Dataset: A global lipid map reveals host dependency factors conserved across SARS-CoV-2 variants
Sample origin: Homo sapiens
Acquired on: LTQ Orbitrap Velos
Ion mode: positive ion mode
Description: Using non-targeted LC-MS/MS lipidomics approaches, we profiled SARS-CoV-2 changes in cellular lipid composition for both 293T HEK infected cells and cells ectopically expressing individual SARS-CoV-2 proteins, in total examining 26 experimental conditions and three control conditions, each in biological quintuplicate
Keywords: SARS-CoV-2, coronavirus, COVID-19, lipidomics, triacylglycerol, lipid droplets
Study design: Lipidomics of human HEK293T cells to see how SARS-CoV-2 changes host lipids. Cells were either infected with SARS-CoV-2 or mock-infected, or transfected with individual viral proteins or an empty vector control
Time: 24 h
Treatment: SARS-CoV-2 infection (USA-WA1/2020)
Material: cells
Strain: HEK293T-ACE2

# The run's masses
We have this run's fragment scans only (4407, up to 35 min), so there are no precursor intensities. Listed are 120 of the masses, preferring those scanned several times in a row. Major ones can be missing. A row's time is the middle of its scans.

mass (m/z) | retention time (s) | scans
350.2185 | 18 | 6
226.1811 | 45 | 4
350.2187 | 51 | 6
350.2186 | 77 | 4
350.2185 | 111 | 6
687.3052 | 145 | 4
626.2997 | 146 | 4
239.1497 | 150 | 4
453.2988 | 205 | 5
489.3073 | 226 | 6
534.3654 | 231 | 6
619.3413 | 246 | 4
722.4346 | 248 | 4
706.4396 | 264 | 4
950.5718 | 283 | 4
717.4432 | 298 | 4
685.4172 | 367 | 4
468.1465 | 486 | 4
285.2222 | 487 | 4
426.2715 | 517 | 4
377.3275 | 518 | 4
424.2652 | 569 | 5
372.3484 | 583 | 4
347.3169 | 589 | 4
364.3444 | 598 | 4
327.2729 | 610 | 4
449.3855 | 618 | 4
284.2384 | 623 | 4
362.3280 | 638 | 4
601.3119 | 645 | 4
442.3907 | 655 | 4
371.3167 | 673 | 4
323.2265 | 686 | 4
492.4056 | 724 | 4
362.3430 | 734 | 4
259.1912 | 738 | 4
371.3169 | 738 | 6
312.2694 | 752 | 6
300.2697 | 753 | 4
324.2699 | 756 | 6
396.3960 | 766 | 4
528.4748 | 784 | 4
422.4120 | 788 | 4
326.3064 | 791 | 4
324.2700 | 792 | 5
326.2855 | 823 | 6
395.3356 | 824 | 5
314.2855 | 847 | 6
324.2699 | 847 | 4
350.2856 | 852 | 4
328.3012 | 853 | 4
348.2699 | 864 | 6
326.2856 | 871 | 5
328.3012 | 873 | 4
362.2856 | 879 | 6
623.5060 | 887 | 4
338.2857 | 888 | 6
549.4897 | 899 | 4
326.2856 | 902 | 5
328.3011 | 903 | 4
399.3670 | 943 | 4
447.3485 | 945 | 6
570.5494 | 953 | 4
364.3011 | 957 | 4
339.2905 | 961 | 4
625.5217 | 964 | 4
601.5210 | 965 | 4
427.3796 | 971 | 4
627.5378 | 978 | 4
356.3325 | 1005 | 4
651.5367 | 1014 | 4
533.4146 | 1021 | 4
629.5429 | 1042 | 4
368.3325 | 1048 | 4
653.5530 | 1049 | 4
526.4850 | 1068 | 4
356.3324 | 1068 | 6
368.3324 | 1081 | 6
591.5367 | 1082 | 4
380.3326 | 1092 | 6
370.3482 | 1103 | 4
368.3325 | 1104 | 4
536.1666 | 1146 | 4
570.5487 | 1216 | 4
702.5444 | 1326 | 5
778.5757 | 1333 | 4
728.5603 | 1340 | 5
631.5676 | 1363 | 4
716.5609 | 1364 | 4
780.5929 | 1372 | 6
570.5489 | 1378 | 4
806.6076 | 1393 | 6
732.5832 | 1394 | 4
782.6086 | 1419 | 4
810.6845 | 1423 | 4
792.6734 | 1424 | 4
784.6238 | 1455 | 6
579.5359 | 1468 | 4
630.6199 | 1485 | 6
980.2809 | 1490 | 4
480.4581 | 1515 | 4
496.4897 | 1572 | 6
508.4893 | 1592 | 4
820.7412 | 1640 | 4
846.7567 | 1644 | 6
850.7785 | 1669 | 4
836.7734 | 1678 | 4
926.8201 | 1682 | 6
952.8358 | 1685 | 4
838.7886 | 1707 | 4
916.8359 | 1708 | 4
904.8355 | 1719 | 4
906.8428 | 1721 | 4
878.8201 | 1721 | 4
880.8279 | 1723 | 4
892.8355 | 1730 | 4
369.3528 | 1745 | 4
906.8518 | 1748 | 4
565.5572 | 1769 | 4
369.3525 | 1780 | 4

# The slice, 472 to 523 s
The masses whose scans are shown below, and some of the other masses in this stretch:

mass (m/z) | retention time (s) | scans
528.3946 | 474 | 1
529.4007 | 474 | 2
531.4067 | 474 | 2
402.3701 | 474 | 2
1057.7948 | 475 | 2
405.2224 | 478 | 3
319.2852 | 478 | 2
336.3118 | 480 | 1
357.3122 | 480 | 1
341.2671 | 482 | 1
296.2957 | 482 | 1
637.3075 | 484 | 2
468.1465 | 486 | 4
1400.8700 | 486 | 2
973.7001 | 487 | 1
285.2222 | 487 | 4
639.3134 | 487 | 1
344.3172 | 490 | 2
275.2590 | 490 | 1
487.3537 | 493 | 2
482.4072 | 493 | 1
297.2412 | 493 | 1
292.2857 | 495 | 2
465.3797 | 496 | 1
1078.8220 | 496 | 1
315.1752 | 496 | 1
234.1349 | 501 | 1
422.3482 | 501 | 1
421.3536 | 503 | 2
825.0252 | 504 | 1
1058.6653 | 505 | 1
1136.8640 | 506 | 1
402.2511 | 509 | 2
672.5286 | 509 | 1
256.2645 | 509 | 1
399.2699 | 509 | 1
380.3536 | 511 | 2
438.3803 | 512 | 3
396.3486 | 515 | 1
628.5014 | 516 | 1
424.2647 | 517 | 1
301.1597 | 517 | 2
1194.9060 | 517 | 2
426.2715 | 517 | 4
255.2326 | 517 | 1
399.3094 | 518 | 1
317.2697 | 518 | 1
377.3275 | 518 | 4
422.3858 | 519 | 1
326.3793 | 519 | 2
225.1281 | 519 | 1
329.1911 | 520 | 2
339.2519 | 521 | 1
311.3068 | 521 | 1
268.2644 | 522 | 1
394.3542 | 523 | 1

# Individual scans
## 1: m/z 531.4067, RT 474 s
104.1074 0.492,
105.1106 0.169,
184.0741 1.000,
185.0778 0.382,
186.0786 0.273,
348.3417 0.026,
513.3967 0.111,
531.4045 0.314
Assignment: Losses from the precursor: H2O to 513.3967. By mass alone: 104.1074 C5H14NO+. Formula: undetermined. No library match.

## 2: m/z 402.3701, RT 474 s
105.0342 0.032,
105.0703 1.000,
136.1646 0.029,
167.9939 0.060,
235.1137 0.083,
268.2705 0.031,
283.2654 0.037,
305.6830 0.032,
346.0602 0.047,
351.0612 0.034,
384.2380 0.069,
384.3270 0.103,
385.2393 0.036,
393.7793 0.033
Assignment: By mass alone: 105.0703 C8H9+. Ranked ion formulas (unconfirmed): C22H48N3O3+, score 0.25. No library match.

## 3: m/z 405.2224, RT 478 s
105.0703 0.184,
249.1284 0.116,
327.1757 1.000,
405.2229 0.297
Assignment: Losses from the precursor: C6H6 to 327.1757. Best ion formula, uncertain: C30H29O+. Confidence 0.67.

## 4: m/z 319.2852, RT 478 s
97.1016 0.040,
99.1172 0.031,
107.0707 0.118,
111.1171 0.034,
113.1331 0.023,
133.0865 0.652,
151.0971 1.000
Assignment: C18H39O4+; most likely C18H38O4 as [M+H]+. No structure assigned. Confidence 0.99.

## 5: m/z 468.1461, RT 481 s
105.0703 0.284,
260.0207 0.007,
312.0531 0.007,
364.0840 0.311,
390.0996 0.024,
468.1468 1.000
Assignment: Best ion formula, uncertain: C29H26NOS2+. Confidence 0.60.

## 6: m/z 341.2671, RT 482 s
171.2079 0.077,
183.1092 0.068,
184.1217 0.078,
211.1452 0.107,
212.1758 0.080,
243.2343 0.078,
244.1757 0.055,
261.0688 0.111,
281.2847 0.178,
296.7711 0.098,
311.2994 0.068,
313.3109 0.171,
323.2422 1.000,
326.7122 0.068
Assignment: Elutes with scan 4, and the two masses fit one molecule, C18H38O4, as [M+H]+ there and [M+Na]+ here. That would make the ion C18H38NaO4+.

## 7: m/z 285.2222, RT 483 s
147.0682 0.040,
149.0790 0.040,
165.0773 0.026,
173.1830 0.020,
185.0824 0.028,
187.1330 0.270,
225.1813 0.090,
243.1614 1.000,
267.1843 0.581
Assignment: Ion formula C20H29O+; adduct and structure open. This scan alone may not settle the call. Some main peaks are unassigned, so the spectrum may be mixed.

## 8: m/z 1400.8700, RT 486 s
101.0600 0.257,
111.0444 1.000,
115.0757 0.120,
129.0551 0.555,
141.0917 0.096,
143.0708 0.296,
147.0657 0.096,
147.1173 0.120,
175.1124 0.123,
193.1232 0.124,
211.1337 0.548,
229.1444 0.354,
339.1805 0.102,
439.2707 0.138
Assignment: By mass alone: 147.1173 C11H15+, 143.0708 C7H11O3+, 129.0551 C6H9O3+, 111.0444 C6H7O2+, 101.0600 C5H9O2+. Formula: undetermined. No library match.

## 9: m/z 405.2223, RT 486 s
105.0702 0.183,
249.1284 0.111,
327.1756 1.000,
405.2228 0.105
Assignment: Losses from the precursor: C6H6 to 327.1756. Best ion formula, uncertain: C30H29O+. Confidence 0.67.

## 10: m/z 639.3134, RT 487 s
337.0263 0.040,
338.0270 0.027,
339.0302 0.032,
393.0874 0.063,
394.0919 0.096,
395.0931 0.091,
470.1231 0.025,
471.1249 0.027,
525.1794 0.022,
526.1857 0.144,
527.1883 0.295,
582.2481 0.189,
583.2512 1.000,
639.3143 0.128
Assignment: Losses from the precursor: C4H8 to 583.2512. Formula: undetermined. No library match.

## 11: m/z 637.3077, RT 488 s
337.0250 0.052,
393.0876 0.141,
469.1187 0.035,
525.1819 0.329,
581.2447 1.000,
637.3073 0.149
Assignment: Losses from the precursor: C4H8 to 581.2447. Ranked ion formulas (unconfirmed): C29H49O15+, score 0.80. If right, neutral C29H48O15, [M+H]+. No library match.

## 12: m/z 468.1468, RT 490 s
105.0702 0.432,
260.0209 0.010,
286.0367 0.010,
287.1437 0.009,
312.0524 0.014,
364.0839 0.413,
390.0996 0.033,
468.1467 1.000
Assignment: Fragments: 390.0996 C23H20NOS2+, 364.0839 C21H18NOS2+, 105.0702 C8H9+. Best ion formula, uncertain: C29H26NOS2+. Confidence 0.60.

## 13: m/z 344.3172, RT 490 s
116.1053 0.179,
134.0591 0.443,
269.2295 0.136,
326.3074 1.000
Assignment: Losses from the precursor: H2O to 326.3074. Tentatively the lipid Cer 20:0;O2 (C20H41NO3, [M+H]+). Confidence 0.52.

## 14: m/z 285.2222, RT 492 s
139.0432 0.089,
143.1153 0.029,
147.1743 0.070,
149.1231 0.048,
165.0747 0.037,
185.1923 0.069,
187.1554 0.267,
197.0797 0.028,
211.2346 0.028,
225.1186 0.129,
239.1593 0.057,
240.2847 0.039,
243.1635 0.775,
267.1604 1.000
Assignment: Ion formula C20H29O+; adduct and structure open. This scan alone may not settle the call. Some main peaks are unassigned, so the spectrum may be mixed.

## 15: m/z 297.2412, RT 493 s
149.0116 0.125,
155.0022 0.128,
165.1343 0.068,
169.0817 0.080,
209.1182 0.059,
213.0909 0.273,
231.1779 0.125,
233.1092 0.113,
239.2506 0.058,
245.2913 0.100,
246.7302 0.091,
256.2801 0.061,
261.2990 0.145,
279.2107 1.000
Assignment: Best ion formula, uncertain: C16H34NaO3+. Another ion of the same compound would help confirm this. Some main peaks are unassigned, so the spectrum may be mixed.

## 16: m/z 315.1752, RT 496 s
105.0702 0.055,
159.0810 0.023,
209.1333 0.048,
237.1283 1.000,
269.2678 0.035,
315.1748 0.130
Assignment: Fragment formulas: 237.1283 C17H17O+, 209.1333 C16H17+, 105.0702 C8H9+. Ion formula C23H23O+; adduct and structure open. Confidence 0.97.

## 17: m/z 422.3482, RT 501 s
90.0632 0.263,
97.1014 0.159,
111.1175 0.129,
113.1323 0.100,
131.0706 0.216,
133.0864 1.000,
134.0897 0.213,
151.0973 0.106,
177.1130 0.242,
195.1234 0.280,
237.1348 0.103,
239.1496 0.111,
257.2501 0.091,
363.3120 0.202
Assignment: Best ion formula, uncertain: C22H48NO6+. Confidence 0.70.

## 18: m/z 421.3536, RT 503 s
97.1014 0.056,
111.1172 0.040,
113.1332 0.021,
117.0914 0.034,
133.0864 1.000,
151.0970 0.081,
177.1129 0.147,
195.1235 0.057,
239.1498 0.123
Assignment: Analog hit: Laureth-5 | CCCCCCCCCCCCOCCOCCOCCOCCOCCO | [M+H]+ | delta +14.0157 | +CH2. So [M+H]+ of C23H48O6. Treat the relationship as a lead only.

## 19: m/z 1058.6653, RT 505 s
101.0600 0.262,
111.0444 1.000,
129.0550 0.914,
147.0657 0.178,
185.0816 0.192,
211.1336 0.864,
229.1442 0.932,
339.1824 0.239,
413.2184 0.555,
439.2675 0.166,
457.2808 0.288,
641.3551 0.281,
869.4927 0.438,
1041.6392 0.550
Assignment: Losses from the precursor: NH3 to 1041.6392. Assigned ions: 229.1442 C12H21O4+, 129.0550 C6H9O3+, 111.0444 C6H7O2+. Best ion formula, uncertain: C55H96NO18+. Confidence 0.86.

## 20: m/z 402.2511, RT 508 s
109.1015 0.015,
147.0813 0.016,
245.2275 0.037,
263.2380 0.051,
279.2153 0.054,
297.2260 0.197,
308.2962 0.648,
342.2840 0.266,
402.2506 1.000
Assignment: Ranked ion formulas (unconfirmed): C21H40NO2S2+, score 0.76. If right, neutral C21H39NO2S2, [M+H]+. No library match.

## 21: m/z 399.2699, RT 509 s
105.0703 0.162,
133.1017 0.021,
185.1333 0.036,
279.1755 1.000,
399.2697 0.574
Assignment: Fragment formulas: 279.1755 C20H23O+, 105.0703 C8H9+. Best ion formula, uncertain: C29H35O+. Confidence 0.71.

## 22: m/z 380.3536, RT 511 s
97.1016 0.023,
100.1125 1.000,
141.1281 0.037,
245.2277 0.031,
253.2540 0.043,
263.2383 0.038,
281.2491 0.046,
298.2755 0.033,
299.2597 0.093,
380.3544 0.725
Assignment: C24H46NO2+; most likely C24H45NO2 as [M+H]+. No structure assigned. Confidence 0.83.

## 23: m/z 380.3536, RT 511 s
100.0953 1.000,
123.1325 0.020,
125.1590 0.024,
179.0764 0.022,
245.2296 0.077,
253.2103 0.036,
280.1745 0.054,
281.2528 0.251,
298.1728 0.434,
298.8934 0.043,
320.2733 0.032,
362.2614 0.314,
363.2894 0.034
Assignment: Ion formula C24H46NO2+; adduct and structure open. This scan alone may not settle the call. Some main peaks are unassigned, so the spectrum may be mixed.

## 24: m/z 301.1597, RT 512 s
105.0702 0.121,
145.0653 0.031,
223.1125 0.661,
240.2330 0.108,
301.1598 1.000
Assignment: Assigned ions: 223.1125 C16H15O+, 105.0702 C8H9+. C22H21O+; most likely C22H20O as [M+H]+. No structure assigned. Confidence 0.93.

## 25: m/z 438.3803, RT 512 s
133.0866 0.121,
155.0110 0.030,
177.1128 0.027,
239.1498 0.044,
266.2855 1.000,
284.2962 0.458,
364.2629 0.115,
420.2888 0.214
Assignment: Best ion formula, uncertain: C23H52NO6+. This scan alone may not settle the call. Some main peaks are unassigned, so the spectrum may be mixed.

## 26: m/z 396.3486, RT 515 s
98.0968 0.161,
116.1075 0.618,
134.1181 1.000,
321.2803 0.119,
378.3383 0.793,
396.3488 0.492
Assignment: Assigned product ions: 378.3383 C24H44NO2+, 134.1181 C6H16NO2+, 116.1075 C6H14NO+, 98.0968 C6H12N+. C24H46NO3+; most likely C24H45NO3 as [M+H]+. No structure assigned. Confidence 0.99. Likely class: Fatty Acyls.

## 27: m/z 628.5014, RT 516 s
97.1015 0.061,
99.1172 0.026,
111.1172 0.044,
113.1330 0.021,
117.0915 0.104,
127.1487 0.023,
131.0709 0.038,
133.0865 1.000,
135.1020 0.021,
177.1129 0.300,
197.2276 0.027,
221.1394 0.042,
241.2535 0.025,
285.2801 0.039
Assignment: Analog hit: Polidocanol | CCCCCCCCCCCCOCCOCCOCCOCCOCCOCCOCCOCCOCCO | [M+NH4]+ | delta +28.0313 | +C2H4. Formula C32H66O10, [M+NH4]+. Probably C2H4 more (chain two carbons longer, or two methyls); the site is not known. The scaffold is a hypothesis.

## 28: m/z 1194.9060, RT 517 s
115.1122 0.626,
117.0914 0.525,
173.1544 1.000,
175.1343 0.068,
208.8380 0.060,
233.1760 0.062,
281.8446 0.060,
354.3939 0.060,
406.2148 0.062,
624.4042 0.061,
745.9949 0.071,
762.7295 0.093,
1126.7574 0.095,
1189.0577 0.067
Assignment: By mass alone: 173.1544 C10H21O2+, 117.0914 C6H13O2+, 115.1122 C7H15O+. Formula: undetermined. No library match.

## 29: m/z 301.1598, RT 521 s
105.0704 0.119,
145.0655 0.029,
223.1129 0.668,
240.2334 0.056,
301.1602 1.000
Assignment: Fragments: 223.1129 C16H15O+, 105.0704 C8H9+. Best ion formula, uncertain: C22H21O+. Confidence 0.60.

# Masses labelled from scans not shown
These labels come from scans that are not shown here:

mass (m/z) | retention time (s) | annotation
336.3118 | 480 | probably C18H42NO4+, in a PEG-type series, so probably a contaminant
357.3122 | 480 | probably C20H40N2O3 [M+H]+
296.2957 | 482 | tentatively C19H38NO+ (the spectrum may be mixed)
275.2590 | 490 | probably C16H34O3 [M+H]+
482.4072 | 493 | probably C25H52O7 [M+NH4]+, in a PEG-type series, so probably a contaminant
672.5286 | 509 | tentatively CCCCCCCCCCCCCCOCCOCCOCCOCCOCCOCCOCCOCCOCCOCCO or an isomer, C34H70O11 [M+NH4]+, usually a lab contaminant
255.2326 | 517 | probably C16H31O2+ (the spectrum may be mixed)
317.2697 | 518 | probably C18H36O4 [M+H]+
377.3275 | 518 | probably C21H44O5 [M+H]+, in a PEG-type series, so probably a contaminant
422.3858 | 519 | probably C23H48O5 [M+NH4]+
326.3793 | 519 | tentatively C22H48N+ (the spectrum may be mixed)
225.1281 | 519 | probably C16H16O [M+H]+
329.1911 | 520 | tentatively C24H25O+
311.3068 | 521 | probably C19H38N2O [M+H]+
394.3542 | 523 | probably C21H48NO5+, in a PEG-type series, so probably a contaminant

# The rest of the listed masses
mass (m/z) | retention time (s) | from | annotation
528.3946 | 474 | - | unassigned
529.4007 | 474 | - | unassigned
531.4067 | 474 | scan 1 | unassigned
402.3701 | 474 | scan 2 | unassigned
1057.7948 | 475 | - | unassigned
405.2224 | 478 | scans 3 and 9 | tentatively C30H29O+
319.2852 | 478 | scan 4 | probably C18H38O4 [M+H]+
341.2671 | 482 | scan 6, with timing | probably [M+Na]+ of the molecule that gives 319.2852 (C18H38O4)
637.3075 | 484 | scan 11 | unassigned
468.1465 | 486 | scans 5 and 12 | tentatively C29H26NOS2+
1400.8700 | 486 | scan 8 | unassigned
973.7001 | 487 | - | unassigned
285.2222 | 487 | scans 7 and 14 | probably C20H29O+ (the spectrum may be mixed)
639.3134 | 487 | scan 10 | unassigned
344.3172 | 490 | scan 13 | tentatively Cer 20:0;O2, C20H41NO3 [M+H]+
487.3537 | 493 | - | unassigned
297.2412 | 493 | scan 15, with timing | probably [M+Na]+ of the molecule that gives 275.2590 (C16H34O3)
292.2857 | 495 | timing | probably [M+NH4]+ of the molecule that gives 275.2590 (C16H34O3)
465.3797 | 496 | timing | probably [M+H]+ of the molecule that gives 482.4072 (C25H52O7), in a PEG-type series, so probably a contaminant
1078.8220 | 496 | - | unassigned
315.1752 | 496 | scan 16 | C23H23O+
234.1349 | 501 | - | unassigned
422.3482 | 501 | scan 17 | tentatively C22H48NO6+
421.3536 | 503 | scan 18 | probably C23H48O6 [M+H]+, in a PEG-type series, so probably a contaminant
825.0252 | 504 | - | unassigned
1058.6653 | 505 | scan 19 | tentatively C55H96NO18+
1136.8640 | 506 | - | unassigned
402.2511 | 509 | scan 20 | unassigned
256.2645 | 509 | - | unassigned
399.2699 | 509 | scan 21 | tentatively C29H35O+
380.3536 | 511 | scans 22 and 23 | probably C24H45NO2 [M+H]+
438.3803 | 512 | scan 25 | tentatively C23H52NO6+ (the spectrum may be mixed), in a PEG-type series, so probably a contaminant
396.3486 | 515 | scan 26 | probably C24H45NO3 [M+H]+
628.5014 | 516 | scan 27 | probably C32H66O10 [M+NH4]+
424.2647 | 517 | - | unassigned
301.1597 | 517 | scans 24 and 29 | probably C22H20O [M+H]+
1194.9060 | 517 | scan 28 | unassigned
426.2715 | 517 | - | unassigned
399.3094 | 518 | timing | probably [M+Na]+ of the molecule that gives 377.3275 (C21H44O5), in a PEG-type series, so probably a contaminant
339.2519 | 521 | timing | probably [M+Na]+ of the molecule that gives 317.2697 (C18H36O4)
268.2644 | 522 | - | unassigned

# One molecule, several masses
- At 478 s, 2 masses probably come from one molecule, C18H38O4: 319.2852 [M+H]+ and 341.2671 [M+Na]+.
- At 490 s, 3 masses probably come from one molecule, C16H34O3: 275.2590 [M+H]+, 297.2412 [M+Na]+ and 292.2857 [M+NH4]+.
- At 493 s, 2 masses probably come from one molecule, C25H52O7, in a PEG-type series, so probably a contaminant: 482.4072 [M+NH4]+ and 465.3797 [M+H]+.
- At 518 s, 2 masses probably come from one molecule, C18H36O4: 317.2697 [M+H]+ and 339.2519 [M+Na]+.
- At 518 s, 2 masses probably come from one molecule, C21H44O5, in a PEG-type series, so probably a contaminant: 377.3275 [M+H]+ and 399.3094 [M+Na]+.